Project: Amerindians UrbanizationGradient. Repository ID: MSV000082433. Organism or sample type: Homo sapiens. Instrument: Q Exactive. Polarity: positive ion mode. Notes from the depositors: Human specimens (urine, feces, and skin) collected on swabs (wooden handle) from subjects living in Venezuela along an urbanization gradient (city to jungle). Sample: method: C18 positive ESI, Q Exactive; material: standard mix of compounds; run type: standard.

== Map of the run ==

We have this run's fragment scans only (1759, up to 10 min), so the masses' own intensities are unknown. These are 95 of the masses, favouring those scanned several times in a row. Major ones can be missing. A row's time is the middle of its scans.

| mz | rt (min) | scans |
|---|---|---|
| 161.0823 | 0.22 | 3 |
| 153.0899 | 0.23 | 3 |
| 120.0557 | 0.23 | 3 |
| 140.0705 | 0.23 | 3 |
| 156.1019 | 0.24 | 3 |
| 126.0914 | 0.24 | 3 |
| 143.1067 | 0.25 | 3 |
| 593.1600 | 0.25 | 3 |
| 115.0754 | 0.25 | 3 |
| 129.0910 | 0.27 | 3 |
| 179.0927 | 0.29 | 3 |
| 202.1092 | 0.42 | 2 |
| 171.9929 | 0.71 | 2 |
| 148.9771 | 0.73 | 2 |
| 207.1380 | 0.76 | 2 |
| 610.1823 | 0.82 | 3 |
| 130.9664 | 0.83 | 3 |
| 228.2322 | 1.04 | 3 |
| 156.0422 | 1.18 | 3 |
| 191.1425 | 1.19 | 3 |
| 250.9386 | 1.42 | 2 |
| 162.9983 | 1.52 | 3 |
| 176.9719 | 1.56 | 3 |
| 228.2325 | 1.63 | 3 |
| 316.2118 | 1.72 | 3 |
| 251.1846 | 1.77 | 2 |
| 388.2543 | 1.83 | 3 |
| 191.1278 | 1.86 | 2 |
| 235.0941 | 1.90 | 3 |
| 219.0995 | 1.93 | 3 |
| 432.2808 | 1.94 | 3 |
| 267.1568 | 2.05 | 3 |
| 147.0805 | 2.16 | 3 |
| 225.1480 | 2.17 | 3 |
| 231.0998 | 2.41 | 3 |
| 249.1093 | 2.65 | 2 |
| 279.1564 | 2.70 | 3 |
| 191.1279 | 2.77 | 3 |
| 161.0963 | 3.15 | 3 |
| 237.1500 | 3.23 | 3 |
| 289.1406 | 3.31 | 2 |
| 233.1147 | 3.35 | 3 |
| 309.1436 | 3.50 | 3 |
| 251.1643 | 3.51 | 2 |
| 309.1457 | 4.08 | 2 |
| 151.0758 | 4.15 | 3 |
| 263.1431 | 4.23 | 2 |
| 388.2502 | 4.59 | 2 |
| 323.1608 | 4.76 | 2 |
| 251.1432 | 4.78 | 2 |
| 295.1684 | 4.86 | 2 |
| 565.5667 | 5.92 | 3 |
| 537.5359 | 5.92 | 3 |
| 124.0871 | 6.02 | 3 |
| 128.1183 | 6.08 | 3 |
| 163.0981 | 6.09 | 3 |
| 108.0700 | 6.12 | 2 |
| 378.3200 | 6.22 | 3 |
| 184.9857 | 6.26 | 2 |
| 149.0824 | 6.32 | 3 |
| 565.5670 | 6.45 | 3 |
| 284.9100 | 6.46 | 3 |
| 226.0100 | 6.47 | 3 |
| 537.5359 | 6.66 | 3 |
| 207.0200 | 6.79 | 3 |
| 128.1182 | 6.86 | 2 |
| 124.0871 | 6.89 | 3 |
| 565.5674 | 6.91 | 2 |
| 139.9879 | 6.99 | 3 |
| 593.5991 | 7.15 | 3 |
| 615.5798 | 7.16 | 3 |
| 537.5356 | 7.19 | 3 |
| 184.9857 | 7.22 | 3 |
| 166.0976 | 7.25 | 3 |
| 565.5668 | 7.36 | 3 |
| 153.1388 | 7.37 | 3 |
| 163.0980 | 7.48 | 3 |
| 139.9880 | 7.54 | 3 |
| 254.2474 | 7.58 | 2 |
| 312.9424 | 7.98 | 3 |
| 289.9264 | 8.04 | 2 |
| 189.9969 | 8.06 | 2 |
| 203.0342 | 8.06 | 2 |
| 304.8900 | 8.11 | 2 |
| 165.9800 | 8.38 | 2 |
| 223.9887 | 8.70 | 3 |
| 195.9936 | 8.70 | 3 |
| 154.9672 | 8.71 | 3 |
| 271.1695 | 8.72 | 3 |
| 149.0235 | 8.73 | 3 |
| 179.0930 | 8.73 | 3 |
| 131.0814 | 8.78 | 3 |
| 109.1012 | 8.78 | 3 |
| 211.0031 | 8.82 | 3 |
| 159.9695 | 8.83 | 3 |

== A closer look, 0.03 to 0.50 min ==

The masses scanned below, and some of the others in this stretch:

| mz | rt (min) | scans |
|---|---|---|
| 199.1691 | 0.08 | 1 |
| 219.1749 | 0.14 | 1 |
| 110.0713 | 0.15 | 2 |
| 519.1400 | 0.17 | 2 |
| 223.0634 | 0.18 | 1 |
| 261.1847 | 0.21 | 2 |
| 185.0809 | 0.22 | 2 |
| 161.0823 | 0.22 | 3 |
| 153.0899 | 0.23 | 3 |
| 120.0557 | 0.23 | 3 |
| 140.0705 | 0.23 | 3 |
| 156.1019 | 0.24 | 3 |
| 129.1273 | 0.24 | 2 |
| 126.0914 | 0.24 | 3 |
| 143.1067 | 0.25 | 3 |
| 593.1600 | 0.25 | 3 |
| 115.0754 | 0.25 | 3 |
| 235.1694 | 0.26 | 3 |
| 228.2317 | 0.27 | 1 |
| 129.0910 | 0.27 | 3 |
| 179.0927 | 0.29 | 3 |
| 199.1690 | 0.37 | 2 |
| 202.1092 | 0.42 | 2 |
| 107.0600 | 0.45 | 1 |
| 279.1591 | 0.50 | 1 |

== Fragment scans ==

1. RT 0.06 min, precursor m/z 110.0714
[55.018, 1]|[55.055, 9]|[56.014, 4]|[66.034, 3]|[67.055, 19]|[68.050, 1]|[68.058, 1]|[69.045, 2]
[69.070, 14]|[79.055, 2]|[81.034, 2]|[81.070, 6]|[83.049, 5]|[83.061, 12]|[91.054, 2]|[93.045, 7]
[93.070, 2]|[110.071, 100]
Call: C5H8N3+; most likely C5H7N3 as [M+H]+. No structure assigned.

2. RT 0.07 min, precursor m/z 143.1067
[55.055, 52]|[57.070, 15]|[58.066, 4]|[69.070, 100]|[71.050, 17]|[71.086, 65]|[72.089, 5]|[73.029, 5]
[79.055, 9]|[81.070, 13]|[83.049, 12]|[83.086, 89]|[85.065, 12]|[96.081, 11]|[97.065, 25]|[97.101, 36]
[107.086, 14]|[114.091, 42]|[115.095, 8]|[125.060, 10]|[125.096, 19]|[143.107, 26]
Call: C8H15O2+; most likely C8H14O2 as [M+H]+. No structure assigned.
Candidates for C8H14O2 [M+H]+, with the chance of each: 0.10 CCCC1CCCC(=O)O1 | 0.90 something else
Peaks: m/z 143.107 precursor | m/z 125.096 C8H13O+ (loss of H2O) | m/z 107.086 C8H11+ (loss of 2 H2O) | m/z 97.101 C7H13+ (loss of CH2O2) | m/z 97.065 C6H9O+ (loss of C2H6O) | m/z 85.065 C5H9O+ (loss of C3H6O) | m/z 83.086 C6H11+ (loss of C2H4O2) | m/z 83.049 C5H7O+ (loss of C3H8O) | m/z 81.070 C6H9+ (loss of C2H6O2) | m/z 79.055 C6H7+ | m/z 73.029 C3H5O2+ (loss of C5H10) | m/z 71.086 C5H11+ (loss of C3H4O2) | m/z 71.050 C4H7O+ (loss of C4H8O) | m/z 69.070 C5H9+ (loss of C3H6O2) | m/z 57.070 C4H9+ (loss of C4H6O2) | m/z 55.055 C4H7+ (loss of C4H8O2)

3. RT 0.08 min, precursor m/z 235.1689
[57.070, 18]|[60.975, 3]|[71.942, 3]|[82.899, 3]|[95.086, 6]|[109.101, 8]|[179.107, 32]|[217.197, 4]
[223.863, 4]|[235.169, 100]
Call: [M+H]+ of C15H22O2; a weak lead is 3,5-Ditert-butyl-4-hydroxybenzaldehyde, CC(C)(C)c1cc(C=O)cc(C(C)(C)C)c1O or something close to it.
Candidates for C15H22O2 [M+H]+, with the chance of each: 0.42 3,5-Ditert-butyl-4-hydroxybenzaldehyde, CC(C)(C)c1cc(C=O)cc(C(C)(C)C)c1O | 0.06 3,5-Di-tert-butylsalicylaldehyde, CC(C)(C)c1cc(C=O)c(O)c(C(C)(C)C)c1 | 0.52 something else
Peaks: m/z 235.169 precursor | m/z 179.107 C11H15O2+ (loss of C4H8) | m/z 109.101 C8H13+ (loss of C7H10O2) | m/z 95.086 C7H11+ (loss of C8H12O2) | m/z 57.070 C4H9+ (loss of C11H14O2)

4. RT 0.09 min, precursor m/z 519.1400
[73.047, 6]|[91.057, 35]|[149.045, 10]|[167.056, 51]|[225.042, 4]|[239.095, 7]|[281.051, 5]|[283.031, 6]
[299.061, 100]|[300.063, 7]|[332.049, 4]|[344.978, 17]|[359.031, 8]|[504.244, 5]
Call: Likely siloxane background ion.

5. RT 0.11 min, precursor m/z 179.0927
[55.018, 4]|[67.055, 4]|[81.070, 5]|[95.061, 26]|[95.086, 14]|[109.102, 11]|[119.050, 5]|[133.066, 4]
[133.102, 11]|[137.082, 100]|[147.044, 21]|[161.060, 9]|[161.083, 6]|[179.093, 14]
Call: C8H11N4O+; most likely C8H10N4O as [M+H]+. No structure assigned. This scan alone may not settle the call.
Peaks: m/z 179.093 precursor | m/z 161.083 C8H9N4+ (loss of H2O) | m/z 137.082 C6H9N4+ (loss of C2H2O) | m/z 95.061 C5H7N2+ (loss of C3H4N2O) | m/z 81.070 C6H9+ (loss of C2H2N4O) | m/z 67.055 C5H7+ (loss of C3H4N4O) | m/z 55.018 C3H3O+ (loss of C5H8N4)

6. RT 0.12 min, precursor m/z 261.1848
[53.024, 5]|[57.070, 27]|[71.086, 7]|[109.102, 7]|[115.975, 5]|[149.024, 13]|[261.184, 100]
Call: Best ion formula, uncertain: C17H25O2+.
Peaks: m/z 261.184 precursor | m/z 109.102 C8H13+ (loss of C9H12O2) | m/z 71.086 C5H11+ (loss of C12H14O2) | m/z 57.070 C4H9+

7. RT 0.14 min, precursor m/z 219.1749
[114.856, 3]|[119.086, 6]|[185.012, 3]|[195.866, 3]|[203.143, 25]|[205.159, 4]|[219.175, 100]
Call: The ion is C15H23O+.
Peaks: m/z 219.175 precursor | m/z 205.159 C14H21O+ (loss of CH2) | m/z 203.143 C14H19O+ (loss of CH4) | m/z 119.086 C9H11+ (loss of C6H12O)

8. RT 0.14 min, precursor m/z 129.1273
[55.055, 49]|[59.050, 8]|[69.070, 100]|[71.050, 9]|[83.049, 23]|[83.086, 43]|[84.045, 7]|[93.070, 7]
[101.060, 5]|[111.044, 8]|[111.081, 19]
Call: C8H17O+; most likely C8H16O as [M+H]+. No structure assigned.
Candidates for C8H16O [M+H]+, with the chance of each: 0.11 1-Octen-3-ol, C=CC(O)CCCCC | 0.03 3,4-dimethylhexanal, CCC(C)C(C)CC=O | 0.86 something else
Peaks: m/z 83.086 C6H11+ (loss of C2H6O) | m/z 71.050 C4H7O+ (loss of C4H10) | m/z 69.070 C5H9+ (loss of C3H8O) | m/z 59.050 C3H7O+ (loss of C5H10) | m/z 55.055 C4H7+ (loss of C4H10O)

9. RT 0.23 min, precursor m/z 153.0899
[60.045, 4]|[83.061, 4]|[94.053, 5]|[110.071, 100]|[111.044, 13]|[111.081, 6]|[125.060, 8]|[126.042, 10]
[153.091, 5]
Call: C9H13O2+; most likely C9H12O2 as [M+H]+. No structure assigned.

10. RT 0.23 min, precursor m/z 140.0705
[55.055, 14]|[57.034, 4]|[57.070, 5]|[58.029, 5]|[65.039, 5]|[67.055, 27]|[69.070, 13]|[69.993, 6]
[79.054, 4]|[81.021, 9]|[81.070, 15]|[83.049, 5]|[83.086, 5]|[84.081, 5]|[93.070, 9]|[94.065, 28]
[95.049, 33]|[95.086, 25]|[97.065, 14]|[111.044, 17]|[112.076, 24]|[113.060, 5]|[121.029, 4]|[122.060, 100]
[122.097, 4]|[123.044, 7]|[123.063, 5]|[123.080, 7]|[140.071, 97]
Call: The ion is C7H10NO2+.
Peaks: m/z 140.071 precursor | m/z 123.044 C7H7O2+ (loss of NH3) | m/z 122.060 C7H8NO+ (loss of H2O) | m/z 113.060 C6H9O2+ (loss of HCN) | m/z 112.076 C6H10NO+ (loss of CO) | m/z 111.044 C6H7O2+ (loss of CH3N) | m/z 97.065 C6H9O+ (loss of HNCO) | m/z 95.049 C6H7O+ (loss of CH3NO) | m/z 94.065 C6H8N+ (loss of CH2O2) | m/z 84.081 C5H10N+ (loss of C2O2) | m/z 83.049 C5H7O+ (loss of C2H3NO) | m/z 81.070 C6H9+ (loss of CHNO2) | m/z 79.054 C6H7+ (loss of CH3NO2) | m/z 69.993 C2NO2+ (loss of C5H10) | m/z 69.070 C5H9+ (loss of C2HNO2) | m/z 67.055 C5H7+ (loss of C2H3NO2) | m/z 65.039 C5H5+ (loss of C2H5NO2) | m/z 58.029 C2H4NO+ (loss of C5H6O) | m/z 57.070 C4H9+ (loss of C3HNO2) | m/z 57.034 C3H5O+ (loss of C4H5NO) | m/z 55.055 C4H7+ (loss of C3H3NO2)

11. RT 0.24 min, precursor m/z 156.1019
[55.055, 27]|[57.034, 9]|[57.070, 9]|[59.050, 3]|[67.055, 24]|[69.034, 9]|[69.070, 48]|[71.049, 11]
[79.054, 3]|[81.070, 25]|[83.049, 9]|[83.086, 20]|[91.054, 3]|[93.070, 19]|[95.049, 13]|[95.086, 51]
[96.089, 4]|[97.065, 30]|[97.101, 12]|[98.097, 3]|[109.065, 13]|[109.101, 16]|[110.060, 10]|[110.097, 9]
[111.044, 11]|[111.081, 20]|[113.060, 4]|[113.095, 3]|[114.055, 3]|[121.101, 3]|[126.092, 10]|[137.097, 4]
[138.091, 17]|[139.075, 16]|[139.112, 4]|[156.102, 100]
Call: The ion is C8H14NO2+.
Peaks: m/z 156.102 precursor | m/z 139.075 C8H11O2+ (loss of NH3) | m/z 138.091 C8H12NO+ (loss of H2O) | m/z 126.092 C7H12NO+ (loss of CH2O) | m/z 114.055 C5H8NO2+ (loss of C3H6) | m/z 113.095 C7H13O+ (loss of HNCO) | m/z 113.060 C6H9O2+ (loss of C2H5N) | m/z 111.081 C7H11O+ (loss of CH3NO) | m/z 111.044 C6H7O2+ (loss of C2H7N) | m/z 110.097 C7H12N+ (loss of CH2O2) | m/z 110.060 C6H8NO+ (loss of C2H6O) | m/z 109.065 C7H9O+ (loss of CH5NO) | m/z 98.097 C6H12N+ (loss of C2H2O2) | m/z 97.101 C7H13+ (loss of CHNO2) | m/z 97.065 C6H9O+ (loss of C2H5NO) | m/z 95.086 C7H11+ (loss of CH3NO2) | m/z 95.049 C6H7O+ (loss of C2H7NO) | m/z 93.070 C7H9+ (loss of CH5NO2) | m/z 91.054 C7H7+ | m/z 83.086 C6H11+ (loss of C2H3NO2) | m/z 83.049 C5H7O+ (loss of C3H7NO) | m/z 81.070 C6H9+ (loss of C2H5NO2) | m/z 79.054 C6H7+ (loss of C2H7NO2) | m/z 71.049 C4H7O+ (loss of C4H7NO) | m/z 69.070 C5H9+ (loss of C3H5NO2) | m/z 69.034 C4H5O+ (loss of C4H9NO) | m/z 67.055 C5H7+ (loss of C3H7NO2) | m/z 59.050 C3H7O+ (loss of C5H7NO) | m/z 57.070 C4H9+ (loss of C4H5NO2) | m/z 57.034 C3H5O+ (loss of C5H9NO) | m/z 55.055 C4H7+ (loss of C4H7NO2)

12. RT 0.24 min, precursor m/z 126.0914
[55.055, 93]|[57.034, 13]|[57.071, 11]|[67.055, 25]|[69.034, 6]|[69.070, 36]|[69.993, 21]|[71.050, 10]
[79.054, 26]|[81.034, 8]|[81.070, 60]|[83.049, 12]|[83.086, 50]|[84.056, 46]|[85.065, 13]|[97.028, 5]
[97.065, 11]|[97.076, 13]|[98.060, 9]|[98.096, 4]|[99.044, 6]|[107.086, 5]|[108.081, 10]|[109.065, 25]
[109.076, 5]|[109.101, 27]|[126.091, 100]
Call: The ion is C7H12NO+.
Peaks: m/z 126.091 precursor | m/z 109.065 C7H9O+ (loss of NH3) | m/z 108.081 C7H10N+ (loss of H2O) | m/z 98.096 C6H12N+ (loss of CO) | m/z 98.060 C5H8NO+ (loss of C2H4) | m/z 97.065 C6H9O+ (loss of CH3N) | m/z 85.065 C5H9O+ (loss of C2H3N) | m/z 83.086 C6H11+ (loss of HNCO) | m/z 83.049 C5H7O+ (loss of C2H5N) | m/z 81.070 C6H9+ (loss of CH3NO) | m/z 81.034 C5H5O+ (loss of C2H7N) | m/z 79.054 C6H7+ (loss of CH5NO) | m/z 71.050 C4H7O+ (loss of C3H5N) | m/z 69.070 C5H9+ (loss of C2H3NO) | m/z 69.034 C4H5O+ (loss of C3H7N) | m/z 67.055 C5H7+ (loss of C2H5NO) | m/z 57.071 C4H9+ (loss of C3H3NO) | m/z 57.034 C3H5O+ (loss of C4H7N) | m/z 55.055 C4H7+ (loss of C3H5NO)

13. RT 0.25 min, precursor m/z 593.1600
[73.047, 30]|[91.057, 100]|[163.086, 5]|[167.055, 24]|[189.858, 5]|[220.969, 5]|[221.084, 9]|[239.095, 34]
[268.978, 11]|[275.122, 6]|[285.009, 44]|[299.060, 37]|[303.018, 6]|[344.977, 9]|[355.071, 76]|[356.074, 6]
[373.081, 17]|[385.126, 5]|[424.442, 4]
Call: Likely siloxane background ion.

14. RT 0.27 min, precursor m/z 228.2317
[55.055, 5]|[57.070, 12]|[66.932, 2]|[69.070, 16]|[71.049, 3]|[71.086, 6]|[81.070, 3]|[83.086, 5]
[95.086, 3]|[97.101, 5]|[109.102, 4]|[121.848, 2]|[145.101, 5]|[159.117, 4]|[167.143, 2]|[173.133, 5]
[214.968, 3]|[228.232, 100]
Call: The ion is C14H30NO+.
Peaks: m/z 228.232 precursor | m/z 109.102 C8H13+ | m/z 97.101 C7H13+ (loss of C7H17NO) | m/z 95.086 C7H11+ | m/z 83.086 C6H11+ (loss of C8H19NO) | m/z 81.070 C6H9+ | m/z 71.086 C5H11+ (loss of C9H19NO) | m/z 71.049 C4H7O+ (loss of C10H23N) | m/z 69.070 C5H9+ (loss of C9H21NO) | m/z 57.070 C4H9+ (loss of C10H21NO) | m/z 55.055 C4H7+ (loss of C10H23NO)

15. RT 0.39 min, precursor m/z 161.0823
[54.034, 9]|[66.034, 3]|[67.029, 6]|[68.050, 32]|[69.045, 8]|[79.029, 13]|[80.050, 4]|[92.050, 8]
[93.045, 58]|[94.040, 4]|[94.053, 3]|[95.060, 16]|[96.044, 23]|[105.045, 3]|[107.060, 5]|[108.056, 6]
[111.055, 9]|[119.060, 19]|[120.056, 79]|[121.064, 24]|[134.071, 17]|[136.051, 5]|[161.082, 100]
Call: The ion is C8H9N4+.
Peaks: m/z 161.082 precursor | m/z 134.071 C7H8N3+ (loss of HCN) | m/z 121.064 C6H7N3+• | m/z 120.056 C6H6N3+ (loss of C2H3N) | m/z 119.060 C7H7N2+ (loss of CH2N2) | m/z 108.056 C5H6N3+ (loss of C3H3N) | m/z 107.060 C6H7N2+ (loss of C2H2N2) | m/z 105.045 C6H5N2+ (loss of C2H4N2) | m/z 95.060 C5H7N2+ (loss of C3H2N2) | m/z 94.040 C4H4N3+ (loss of C4H5N) | m/z 93.045 C5H5N2+ (loss of C3H4N2) | m/z 92.050 C6H6N+ (loss of C2H3N3) | m/z 80.050 C5H6N+ (loss of C3H3N3) | m/z 79.029 C4H3N2+ (loss of C4H6N2) | m/z 69.045 C3H5N2+ (loss of C5H4N2) | m/z 68.050 C4H6N+ (loss of C4H3N3) | m/z 67.029 C3H3N2+ (loss of C5H6N2) | m/z 66.034 C4H4N+ (loss of C4H5N3) | m/z 54.034 C3H4N+ (loss of C5H5N3)

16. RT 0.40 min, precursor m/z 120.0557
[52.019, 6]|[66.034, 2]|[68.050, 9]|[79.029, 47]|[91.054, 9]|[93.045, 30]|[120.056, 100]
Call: The ion is C6H6N3+.
Peaks: m/z 120.056 precursor | m/z 93.045 C5H5N2+ (loss of HCN) | m/z 79.029 C4H3N2+ (loss of C2H3N) | m/z 66.034 C4H4N+ (loss of C2H2N2) | m/z 52.019 C3H2N+ (loss of C3H4N2)

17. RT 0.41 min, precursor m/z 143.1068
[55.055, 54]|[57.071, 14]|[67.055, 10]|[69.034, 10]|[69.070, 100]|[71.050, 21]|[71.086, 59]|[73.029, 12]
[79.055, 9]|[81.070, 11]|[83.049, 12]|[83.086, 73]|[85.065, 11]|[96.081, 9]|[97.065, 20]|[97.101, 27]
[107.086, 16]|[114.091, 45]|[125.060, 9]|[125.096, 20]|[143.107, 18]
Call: C8H15O2+; most likely C8H14O2 as [M+H]+. No structure assigned.
Candidates for C8H14O2 [M+H]+, with the chance of each: 0.10 CCCC1CCCC(=O)O1 | 0.90 something else
Peaks: m/z 143.107 precursor | m/z 125.096 C8H13O+ (loss of H2O) | m/z 107.086 C8H11+ (loss of 2 H2O) | m/z 97.101 C7H13+ (loss of CH2O2) | m/z 97.065 C6H9O+ (loss of C2H6O) | m/z 85.065 C5H9O+ (loss of C3H6O) | m/z 83.086 C6H11+ (loss of C2H4O2) | m/z 83.049 C5H7O+ (loss of C3H8O) | m/z 81.070 C6H9+ (loss of C2H6O2) | m/z 79.055 C6H7+ | m/z 73.029 C3H5O2+ (loss of C5H10) | m/z 71.086 C5H11+ (loss of C3H4O2) | m/z 71.050 C4H7O+ (loss of C4H8O) | m/z 69.070 C5H9+ (loss of C3H6O2) | m/z 69.034 C4H5O+ (loss of C4H10O) | m/z 67.055 C5H7+ (loss of C3H8O2) | m/z 57.071 C4H9+ (loss of C4H6O2) | m/z 55.055 C4H7+ (loss of C4H8O2)

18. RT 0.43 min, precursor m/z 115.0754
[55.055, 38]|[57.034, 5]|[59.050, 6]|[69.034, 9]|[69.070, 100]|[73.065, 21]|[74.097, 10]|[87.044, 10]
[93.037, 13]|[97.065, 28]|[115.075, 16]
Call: C6H11O2+; most likely C6H10O2 as [M+H]+. No structure assigned. Likely class: Lactones.
Peaks: m/z 115.075 precursor | m/z 97.065 C6H9O+ (loss of H2O) | m/z 87.044 C4H7O2+ (loss of C2H4) | m/z 73.065 C4H9O+ (loss of C2H2O) | m/z 69.070 C5H9+ (loss of CH2O2) | m/z 69.034 C4H5O+ (loss of C2H6O) | m/z 59.050 C3H7O+ (loss of C3H4O) | m/z 57.034 C3H5O+ (loss of C3H6O) | m/z 55.055 C4H7+ (loss of C2H4O2)

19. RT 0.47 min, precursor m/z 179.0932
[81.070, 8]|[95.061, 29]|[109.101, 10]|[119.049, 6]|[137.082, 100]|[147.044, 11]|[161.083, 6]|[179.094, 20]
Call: C8H11N4O+; most likely C8H10N4O as [M+H]+. No structure assigned.
Peaks: m/z 179.094 precursor | m/z 161.083 C8H9N4+ (loss of H2O) | m/z 137.082 C6H9N4+ (loss of C2H2O) | m/z 95.061 C5H7N2+ (loss of C3H4N2O) | m/z 81.070 C6H9+ (loss of C2H2N4O)

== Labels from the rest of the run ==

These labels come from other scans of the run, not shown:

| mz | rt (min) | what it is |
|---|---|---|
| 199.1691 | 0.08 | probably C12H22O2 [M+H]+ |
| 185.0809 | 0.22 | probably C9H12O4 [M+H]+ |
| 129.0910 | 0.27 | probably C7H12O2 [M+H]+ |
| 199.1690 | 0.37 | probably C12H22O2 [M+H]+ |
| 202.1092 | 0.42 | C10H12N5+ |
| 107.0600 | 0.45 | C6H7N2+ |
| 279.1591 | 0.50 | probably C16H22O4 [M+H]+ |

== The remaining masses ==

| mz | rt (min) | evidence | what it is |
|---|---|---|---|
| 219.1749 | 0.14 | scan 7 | C15H23O+ |
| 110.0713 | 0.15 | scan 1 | probably C5H7N3 [M+H]+ |
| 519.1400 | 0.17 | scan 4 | probably a siloxane background ion |
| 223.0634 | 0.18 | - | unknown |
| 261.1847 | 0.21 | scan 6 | tentatively C17H25O2+ |
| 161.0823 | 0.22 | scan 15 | C8H9N4+ |
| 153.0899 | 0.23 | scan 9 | probably C9H12O2 [M+H]+ |
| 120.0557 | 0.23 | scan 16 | C6H6N3+ |
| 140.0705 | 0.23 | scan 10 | C7H10NO2+ |
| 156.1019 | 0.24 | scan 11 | C8H14NO2+ |
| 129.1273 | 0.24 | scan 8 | probably C8H16O [M+H]+ |
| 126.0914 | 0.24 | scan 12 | C7H12NO+ |
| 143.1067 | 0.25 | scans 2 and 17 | probably C8H14O2 [M+H]+ |
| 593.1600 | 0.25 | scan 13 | probably a siloxane background ion |
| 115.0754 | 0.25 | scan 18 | probably C6H10O2 [M+H]+ |
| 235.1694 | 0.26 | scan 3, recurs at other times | tentatively 3,5-Ditert-butyl-4-hydroxybenzaldehyde or an isomer, C15H22O2 [M+H]+, usually a lab contaminant (perhaps background, or a peak's tail) |
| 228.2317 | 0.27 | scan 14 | C14H30NO+ |
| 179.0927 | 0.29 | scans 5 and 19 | probably C8H10N4O [M+H]+ |